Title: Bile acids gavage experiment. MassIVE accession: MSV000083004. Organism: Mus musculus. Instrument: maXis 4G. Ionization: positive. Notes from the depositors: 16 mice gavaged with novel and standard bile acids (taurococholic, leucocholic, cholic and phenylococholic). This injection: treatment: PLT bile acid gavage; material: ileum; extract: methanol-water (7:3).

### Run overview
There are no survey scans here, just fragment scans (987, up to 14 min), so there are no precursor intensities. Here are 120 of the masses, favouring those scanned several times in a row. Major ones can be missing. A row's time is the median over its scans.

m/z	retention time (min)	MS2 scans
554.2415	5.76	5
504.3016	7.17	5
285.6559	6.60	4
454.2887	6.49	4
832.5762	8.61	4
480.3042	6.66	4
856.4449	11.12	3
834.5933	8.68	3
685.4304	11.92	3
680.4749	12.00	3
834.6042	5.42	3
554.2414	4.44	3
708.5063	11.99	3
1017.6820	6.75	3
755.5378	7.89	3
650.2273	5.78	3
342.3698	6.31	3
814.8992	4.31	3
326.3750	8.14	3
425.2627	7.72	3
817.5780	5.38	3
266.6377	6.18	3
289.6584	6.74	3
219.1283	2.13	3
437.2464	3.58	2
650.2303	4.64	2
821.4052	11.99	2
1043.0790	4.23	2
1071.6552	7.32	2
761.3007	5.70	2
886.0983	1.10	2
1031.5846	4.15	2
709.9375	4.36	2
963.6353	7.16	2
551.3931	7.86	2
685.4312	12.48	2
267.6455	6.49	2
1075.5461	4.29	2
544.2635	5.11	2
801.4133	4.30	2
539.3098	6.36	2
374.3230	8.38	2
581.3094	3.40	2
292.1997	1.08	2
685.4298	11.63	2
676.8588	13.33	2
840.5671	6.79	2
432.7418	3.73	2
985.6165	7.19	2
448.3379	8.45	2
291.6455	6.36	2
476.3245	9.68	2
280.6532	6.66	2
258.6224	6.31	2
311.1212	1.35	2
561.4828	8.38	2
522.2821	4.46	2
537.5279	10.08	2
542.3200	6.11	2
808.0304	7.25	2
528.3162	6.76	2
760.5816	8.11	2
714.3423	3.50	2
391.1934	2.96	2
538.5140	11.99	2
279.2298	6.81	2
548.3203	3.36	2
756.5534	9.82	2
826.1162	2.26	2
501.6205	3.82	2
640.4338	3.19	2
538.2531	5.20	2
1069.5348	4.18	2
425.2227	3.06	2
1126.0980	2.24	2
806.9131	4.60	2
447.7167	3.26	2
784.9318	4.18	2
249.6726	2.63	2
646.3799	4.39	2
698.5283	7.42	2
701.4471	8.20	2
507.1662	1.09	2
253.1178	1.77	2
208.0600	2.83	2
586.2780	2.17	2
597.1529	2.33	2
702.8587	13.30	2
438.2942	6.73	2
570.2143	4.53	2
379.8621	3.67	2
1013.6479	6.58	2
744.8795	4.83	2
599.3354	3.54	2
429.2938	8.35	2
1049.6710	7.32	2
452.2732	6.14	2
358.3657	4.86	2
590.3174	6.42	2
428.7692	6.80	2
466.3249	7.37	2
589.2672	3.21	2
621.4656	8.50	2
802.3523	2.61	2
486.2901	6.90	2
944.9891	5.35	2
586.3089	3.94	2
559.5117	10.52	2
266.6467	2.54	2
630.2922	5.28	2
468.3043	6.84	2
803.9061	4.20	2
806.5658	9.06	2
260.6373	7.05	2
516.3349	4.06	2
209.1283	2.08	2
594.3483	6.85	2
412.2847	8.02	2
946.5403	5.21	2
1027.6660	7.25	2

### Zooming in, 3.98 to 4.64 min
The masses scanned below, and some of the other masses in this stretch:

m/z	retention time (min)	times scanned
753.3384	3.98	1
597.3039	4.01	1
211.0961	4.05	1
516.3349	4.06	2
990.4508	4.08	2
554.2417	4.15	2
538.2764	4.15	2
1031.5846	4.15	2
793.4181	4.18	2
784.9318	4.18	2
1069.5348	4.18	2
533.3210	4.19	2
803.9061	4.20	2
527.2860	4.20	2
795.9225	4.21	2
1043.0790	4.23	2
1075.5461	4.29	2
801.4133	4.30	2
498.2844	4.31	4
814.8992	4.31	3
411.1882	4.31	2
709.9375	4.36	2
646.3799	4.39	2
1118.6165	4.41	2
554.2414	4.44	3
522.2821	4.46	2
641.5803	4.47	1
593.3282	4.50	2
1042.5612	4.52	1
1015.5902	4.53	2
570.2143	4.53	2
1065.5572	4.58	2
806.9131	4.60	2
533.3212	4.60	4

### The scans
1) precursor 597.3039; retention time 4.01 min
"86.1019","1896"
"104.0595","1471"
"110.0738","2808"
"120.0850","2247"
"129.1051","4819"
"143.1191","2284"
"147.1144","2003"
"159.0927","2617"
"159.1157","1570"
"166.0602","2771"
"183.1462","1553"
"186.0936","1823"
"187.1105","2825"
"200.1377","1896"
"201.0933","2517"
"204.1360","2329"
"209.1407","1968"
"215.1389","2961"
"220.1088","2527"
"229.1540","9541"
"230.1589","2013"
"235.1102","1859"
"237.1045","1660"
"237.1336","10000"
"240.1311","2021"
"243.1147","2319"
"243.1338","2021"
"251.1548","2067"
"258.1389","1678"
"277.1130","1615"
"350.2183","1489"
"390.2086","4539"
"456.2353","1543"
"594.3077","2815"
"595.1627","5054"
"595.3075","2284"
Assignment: Low-mass fragments fit 159.0927 C10H11N2+, 143.1191 C7H15N2O+. Possible markers: 159.0927 (tryptophan immonium). No formula scored well. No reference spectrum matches.

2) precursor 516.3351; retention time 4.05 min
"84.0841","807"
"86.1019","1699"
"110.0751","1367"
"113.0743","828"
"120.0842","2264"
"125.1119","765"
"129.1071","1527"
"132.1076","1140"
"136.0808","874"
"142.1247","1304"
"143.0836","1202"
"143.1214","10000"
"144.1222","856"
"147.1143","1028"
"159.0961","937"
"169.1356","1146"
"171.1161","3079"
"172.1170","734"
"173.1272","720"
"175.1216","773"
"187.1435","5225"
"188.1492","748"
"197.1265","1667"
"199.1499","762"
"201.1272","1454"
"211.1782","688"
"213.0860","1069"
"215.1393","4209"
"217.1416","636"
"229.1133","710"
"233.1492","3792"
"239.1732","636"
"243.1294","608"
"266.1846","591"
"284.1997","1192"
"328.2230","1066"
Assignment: Ion formula probably C24H46N5O7+. A better scan would help confirm this.

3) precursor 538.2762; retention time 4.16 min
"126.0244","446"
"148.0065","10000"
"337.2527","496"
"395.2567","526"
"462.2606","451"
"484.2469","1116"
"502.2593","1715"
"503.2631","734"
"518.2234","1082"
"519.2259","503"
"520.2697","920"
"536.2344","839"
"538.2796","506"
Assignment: Ion formula C26H45NNaO7S+; adduct and structure open. Confidence 1.00. Class: Steroids and steroid derivatives.
Fragment ions: m/z 148.0065 C4H6NO3S+; m/z 337.2527 C22H34NaO+; m/z 538.2796 C26H45NNaO7S+ (precursor)

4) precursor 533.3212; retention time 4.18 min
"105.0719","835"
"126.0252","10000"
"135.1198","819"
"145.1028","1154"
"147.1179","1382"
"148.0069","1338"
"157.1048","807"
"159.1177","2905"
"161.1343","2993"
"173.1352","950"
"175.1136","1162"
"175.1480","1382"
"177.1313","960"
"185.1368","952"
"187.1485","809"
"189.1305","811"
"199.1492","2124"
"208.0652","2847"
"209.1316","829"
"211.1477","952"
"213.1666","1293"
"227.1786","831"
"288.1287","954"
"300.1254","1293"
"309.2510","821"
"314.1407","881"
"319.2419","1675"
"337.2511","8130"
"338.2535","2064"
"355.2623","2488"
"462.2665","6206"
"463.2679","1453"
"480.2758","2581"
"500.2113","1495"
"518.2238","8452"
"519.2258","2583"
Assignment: Ion C26H49N2O7S+, likely [M+NH4]+ of C26H45NO7S; structure open. Confidence 0.96. Class: Steroids and steroid derivatives.
Candidates for C26H45NO7S [M+NH4]+, with the chance of each: taurohyocholic acid, CC(CCC(=O)NCCS(=O)(=O)O)C1CCC2C3C(O)C(O)C4CC(O)CCC4(C)C3CCC12C: 27%; CC(CCC(=O)NCCS(=O)(=O)O)C1CCC2C3(O)CCC4CC(O)CCC4(C)C3CC(O)C12C: 5%; CC(CCC(=O)NCCS(=O)(=O)O)C1CCC2(O)C3C(O)CC4CC(O)CCC4(C)C3CCC12C: 4%; not listed: 64%
Fragment ions: m/z 126.0252 C5H6N2S+•; m/z 145.1028 C11H13+; m/z 147.1179 C11H15+; m/z 148.0069 C4H6NO3S+; m/z 157.1048 C9H17S+; m/z 159.1177 C12H15+; m/z 175.1136 C12H15O+; m/z 175.1480 C13H19+; m/z 177.1313 C9H21OS+; m/z 185.1368 C11H21S+; m/z 187.1485 C14H19+; m/z 199.1492 C15H19+; m/z 208.0652 C7H14NO4S+; m/z 288.1287 C13H22NO4S+; m/z 319.2419 C16H35N2O2S+; m/z 337.2511 C19H33N2O3+

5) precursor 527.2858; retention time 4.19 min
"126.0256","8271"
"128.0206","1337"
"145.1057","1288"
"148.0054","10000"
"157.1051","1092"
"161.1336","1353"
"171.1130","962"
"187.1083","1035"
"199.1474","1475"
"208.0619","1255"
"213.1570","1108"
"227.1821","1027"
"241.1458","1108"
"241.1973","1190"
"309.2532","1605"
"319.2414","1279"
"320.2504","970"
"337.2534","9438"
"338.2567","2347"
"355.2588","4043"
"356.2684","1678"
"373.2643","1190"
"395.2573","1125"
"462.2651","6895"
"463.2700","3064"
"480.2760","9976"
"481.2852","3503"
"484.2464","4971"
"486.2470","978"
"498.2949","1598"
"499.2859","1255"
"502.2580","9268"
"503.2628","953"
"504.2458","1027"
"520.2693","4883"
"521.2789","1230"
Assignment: Low-mass fragments fit 161.1336 C12H17+. No formula scored well. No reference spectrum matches.

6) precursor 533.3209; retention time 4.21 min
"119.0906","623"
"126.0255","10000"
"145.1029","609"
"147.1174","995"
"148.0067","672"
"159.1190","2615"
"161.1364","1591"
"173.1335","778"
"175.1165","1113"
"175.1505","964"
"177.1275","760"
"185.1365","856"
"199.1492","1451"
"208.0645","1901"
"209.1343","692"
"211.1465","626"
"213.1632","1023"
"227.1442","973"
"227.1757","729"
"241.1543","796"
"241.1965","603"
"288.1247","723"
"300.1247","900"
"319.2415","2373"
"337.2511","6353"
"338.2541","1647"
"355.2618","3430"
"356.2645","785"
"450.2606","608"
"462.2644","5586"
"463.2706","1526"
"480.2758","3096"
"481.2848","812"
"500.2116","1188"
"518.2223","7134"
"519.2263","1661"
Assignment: Ion C26H49N2O7S+, likely [M+NH4]+ of C26H45NO7S; structure open.

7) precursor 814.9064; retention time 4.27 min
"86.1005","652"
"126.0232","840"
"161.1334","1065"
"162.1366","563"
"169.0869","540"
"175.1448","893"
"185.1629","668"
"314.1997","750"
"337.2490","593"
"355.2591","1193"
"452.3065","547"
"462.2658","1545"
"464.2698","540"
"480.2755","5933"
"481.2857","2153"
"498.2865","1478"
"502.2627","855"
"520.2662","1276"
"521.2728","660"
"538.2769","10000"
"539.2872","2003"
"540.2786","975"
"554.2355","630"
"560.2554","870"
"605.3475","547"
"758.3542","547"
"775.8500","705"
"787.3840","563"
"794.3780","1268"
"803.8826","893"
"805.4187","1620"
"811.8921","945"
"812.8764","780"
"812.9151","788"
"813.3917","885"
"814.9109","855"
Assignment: Low-mass fragments fit 169.0869 C9H13O3+, 161.1334 C12H17+. No formula scored well. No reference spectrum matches.

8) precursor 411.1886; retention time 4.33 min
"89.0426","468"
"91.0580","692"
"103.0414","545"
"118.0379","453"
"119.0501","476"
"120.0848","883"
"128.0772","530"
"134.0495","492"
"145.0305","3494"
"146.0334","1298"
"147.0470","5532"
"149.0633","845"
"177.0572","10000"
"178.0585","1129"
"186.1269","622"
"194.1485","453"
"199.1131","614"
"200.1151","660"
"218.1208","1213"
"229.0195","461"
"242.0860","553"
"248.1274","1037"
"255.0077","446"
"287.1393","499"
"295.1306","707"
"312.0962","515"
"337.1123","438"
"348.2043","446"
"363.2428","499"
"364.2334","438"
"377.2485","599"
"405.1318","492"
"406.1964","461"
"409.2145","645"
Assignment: Ion formula probably C23H27N2O5+. A better scan would help confirm this.

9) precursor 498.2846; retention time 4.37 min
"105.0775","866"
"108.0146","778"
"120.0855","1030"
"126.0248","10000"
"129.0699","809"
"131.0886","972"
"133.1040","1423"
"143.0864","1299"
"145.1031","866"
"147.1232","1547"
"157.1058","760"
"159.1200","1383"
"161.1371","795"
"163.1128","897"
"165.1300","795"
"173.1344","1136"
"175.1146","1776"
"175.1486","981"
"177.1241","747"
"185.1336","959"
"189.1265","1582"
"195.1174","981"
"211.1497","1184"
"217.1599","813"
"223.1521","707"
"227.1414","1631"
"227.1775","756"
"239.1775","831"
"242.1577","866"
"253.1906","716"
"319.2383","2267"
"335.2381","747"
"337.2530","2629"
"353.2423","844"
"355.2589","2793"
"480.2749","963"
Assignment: Ion formula C26H44NO6S+; adduct and structure open.

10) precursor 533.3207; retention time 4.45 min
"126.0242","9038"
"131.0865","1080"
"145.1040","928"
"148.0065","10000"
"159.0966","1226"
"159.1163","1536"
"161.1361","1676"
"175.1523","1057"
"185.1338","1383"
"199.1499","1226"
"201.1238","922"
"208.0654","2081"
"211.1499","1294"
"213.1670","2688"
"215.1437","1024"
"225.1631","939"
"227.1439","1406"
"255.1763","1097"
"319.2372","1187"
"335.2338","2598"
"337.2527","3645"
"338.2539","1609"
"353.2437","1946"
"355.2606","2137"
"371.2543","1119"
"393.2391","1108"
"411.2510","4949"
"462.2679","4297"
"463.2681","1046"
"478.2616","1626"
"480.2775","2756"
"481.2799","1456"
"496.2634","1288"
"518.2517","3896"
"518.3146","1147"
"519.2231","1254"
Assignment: Ion C26H49N2O7S+, likely [M+NH4]+ of C26H45NO7S; structure open. Confidence 0.94. Class: Steroids and steroid derivatives.
Candidates for C26H45NO7S [M+NH4]+, with the chance of each: taurohyocholic acid, CC(CCC(=O)NCCS(=O)(=O)O)C1CCC2C3C(O)C(O)C4CC(O)CCC4(C)C3CCC12C: 14%; CC(CCC(=O)NCCS(=O)(=O)O)C1CCC2C3(O)CCC4CC(O)CCC4(C)C3CC(O)C12C: 8%; CC(CCC(=O)NCCS(=O)(=O)O)C1CCC2C3C(O)CC4CC(O)CCC4(C)C3(O)CCC12C: 4%; CC(CCC(=O)NCCS(=O)(=O)O)C1CCC2(O)C3C(O)CC4CC(O)CCC4(C)C3CCC12C: 4%; Taurocholic acid, CC(CCC(=O)NCCS(=O)(=O)O)C1CCC2C3C(O)CC4CC(O)CCC4(C)C3CC(O)C12C: 3%; not listed: 67%
Fragment ions: m/z 126.0242 C5H6N2S+•; m/z 131.0865 C10H11+; m/z 148.0065 C4H6NO3S+; m/z 159.0966 C7H15N2S+; m/z 161.1361 C9H21S+; m/z 175.1523 C10H23S+; m/z 185.1338 C14H17+; m/z 199.1499 C15H19+; m/z 201.1238 C9H17N2O3+; m/z 208.0654 C7H14NO4S+; m/z 211.1499 C16H19+; m/z 215.1437 C15H19O+; m/z 227.1439 C16H19O+; m/z 255.1763 C18H23O+; m/z 335.2338 C19H31N2O3+; m/z 337.2527 C16H37N2O3S+; m/z 355.2606 C19H35N2O4+; m/z 371.2543 C23H35N2S+; m/z 411.2510 C21H35N2O6+; m/z 462.2679 C26H40NO4S+

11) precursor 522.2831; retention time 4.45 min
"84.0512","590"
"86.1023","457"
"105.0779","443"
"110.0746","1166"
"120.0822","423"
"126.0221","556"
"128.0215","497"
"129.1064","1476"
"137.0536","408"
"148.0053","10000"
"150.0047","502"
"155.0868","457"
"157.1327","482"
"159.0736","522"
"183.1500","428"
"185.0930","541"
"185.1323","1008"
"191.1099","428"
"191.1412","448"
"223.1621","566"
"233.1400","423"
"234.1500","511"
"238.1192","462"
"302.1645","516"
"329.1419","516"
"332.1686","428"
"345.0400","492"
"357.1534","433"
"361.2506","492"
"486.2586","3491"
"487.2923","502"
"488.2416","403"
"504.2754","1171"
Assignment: Tentatively Taurochenodeoxycholic acid, CC(CCC(=O)NCCS(=O)(=O)O)C1CCC2C3C(O)CC4CC(O)CCC4(C)C3CCC12C or a related isomer (C26H45NO6S, [M+Na]+). Confidence 0.51. Class: Steroids and steroid derivatives.
Fragment ions: m/z 120.0822 C8H10N+; m/z 126.0221 C2H8NO3S+; m/z 148.0053 C2H7NNaO3S+; m/z 150.0047 C3H4NO6+; m/z 191.1412 C11H20NaO+; m/z 233.1400 C11H21O5+; m/z 234.1500 C14H20NO2+; m/z 329.1419 C14H26NaO5S+

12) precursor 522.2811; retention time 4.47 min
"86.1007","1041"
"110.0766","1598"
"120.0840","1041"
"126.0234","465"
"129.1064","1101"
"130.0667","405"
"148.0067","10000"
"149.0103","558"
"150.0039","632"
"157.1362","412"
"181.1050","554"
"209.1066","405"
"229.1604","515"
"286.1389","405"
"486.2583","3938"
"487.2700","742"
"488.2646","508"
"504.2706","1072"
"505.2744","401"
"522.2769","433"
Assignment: Ion C26H45NNaO6S+, likely [M+Na]+ of C26H45NO6S; structure open. Confidence 0.90. Class: Steroids and steroid derivatives.
Candidates for C26H45NO6S [M+Na]+, with the chance of each: Taurodeoxycholic acid, CC(CCC(=O)NCCS(=O)(=O)O)C1CCC2C3CCC4CC(O)CCC4(C)C3CC(O)C12C: 23%; CC(CCC(=O)NCCS(=O)(=O)O)C1CCC2C1C(C)CC1C2C(O)CC2CC(O)CCC21C: 4%; not listed: 73%
Fragment ions: m/z 120.0840 C5H14NS+; m/z 126.0234 C2H8NO3S+; m/z 130.0667 C9H8N+; m/z 148.0067 C4H6NO3S+; m/z 150.0039 C3H4NO6+; m/z 181.1050 C11H17S+; m/z 229.1604 C16H21O+

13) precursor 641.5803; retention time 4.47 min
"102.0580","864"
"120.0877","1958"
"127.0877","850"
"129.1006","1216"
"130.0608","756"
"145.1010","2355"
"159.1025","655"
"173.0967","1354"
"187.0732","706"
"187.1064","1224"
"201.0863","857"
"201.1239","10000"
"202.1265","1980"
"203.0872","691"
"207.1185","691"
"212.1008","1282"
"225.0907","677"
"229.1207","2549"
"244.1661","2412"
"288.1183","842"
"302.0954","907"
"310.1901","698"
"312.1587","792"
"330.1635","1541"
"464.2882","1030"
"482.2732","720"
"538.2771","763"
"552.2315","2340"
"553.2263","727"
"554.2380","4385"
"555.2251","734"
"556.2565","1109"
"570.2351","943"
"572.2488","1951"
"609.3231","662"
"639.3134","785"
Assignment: Low-mass fragments fit 159.1025 C8H15O3+, 127.0877 C6H11N2O+. No formula scored well. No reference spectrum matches.

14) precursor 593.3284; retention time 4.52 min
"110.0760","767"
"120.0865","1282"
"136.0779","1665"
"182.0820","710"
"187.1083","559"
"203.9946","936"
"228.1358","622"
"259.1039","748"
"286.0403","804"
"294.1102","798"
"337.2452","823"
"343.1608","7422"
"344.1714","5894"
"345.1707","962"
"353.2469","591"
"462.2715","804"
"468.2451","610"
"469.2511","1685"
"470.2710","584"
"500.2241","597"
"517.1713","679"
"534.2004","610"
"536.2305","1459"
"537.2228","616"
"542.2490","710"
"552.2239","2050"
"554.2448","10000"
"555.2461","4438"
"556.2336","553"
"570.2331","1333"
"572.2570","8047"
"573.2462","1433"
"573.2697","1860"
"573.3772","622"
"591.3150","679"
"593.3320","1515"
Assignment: Ion C33H45N4O6+, likely [M+H]+ of C33H44N4O6; structure open. Much of the strong signal is not assigned to this ion.

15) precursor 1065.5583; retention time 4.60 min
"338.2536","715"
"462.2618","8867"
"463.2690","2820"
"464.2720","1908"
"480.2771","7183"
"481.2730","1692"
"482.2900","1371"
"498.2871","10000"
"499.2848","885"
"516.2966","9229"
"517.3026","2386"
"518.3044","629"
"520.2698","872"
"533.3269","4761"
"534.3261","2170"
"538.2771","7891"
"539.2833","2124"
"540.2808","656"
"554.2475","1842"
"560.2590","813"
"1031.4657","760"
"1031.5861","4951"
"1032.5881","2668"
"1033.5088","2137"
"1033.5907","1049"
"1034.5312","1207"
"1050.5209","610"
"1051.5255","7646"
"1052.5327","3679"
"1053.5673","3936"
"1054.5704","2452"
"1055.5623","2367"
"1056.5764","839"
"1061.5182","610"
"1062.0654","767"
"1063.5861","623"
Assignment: Precursor loses CH5N to 1034.5312, H2S to 1031.5861. No formula scored well. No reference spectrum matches.

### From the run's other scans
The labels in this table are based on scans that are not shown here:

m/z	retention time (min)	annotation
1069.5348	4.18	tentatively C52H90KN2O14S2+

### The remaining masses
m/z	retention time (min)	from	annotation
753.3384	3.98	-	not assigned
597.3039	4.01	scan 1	not assigned
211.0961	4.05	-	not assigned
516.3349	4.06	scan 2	tentatively C24H46N5O7+
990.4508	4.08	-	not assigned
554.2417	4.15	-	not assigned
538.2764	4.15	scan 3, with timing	probably [M+Na]+ of the molecule that gives 533.3210 (C26H45NO7S)
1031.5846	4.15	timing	probably [2M+H]+ of the molecule that gives 533.3210 (C26H45NO7S)
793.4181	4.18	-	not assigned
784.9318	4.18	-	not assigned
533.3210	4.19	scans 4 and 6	probably C26H45NO7S [M+NH4]+
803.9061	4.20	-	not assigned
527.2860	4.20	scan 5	not assigned
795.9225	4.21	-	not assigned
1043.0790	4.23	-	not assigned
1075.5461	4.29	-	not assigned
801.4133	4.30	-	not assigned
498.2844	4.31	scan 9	probably C26H44NO6S+
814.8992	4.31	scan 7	not assigned
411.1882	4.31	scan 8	tentatively C23H27N2O5+
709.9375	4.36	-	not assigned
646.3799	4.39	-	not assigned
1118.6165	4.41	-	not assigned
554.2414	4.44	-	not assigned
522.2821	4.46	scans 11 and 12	tentatively Taurochenodeoxycholic acid or an isomer, C26H45NO6S [M+Na]+
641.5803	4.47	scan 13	not assigned
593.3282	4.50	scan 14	probably C33H44N4O6 [M+H]+ (the spectrum may be mixed)
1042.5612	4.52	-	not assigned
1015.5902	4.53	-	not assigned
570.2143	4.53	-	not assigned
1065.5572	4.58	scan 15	not assigned
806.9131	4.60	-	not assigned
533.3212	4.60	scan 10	probably C26H45NO7S [M+NH4]+

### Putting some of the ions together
- At 4.19 min, 3 masses probably come from one molecule, C26H45NO7S: 533.3210 [M+NH4]+, 538.2764 [M+Na]+ and 1031.5846 [2M+H]+.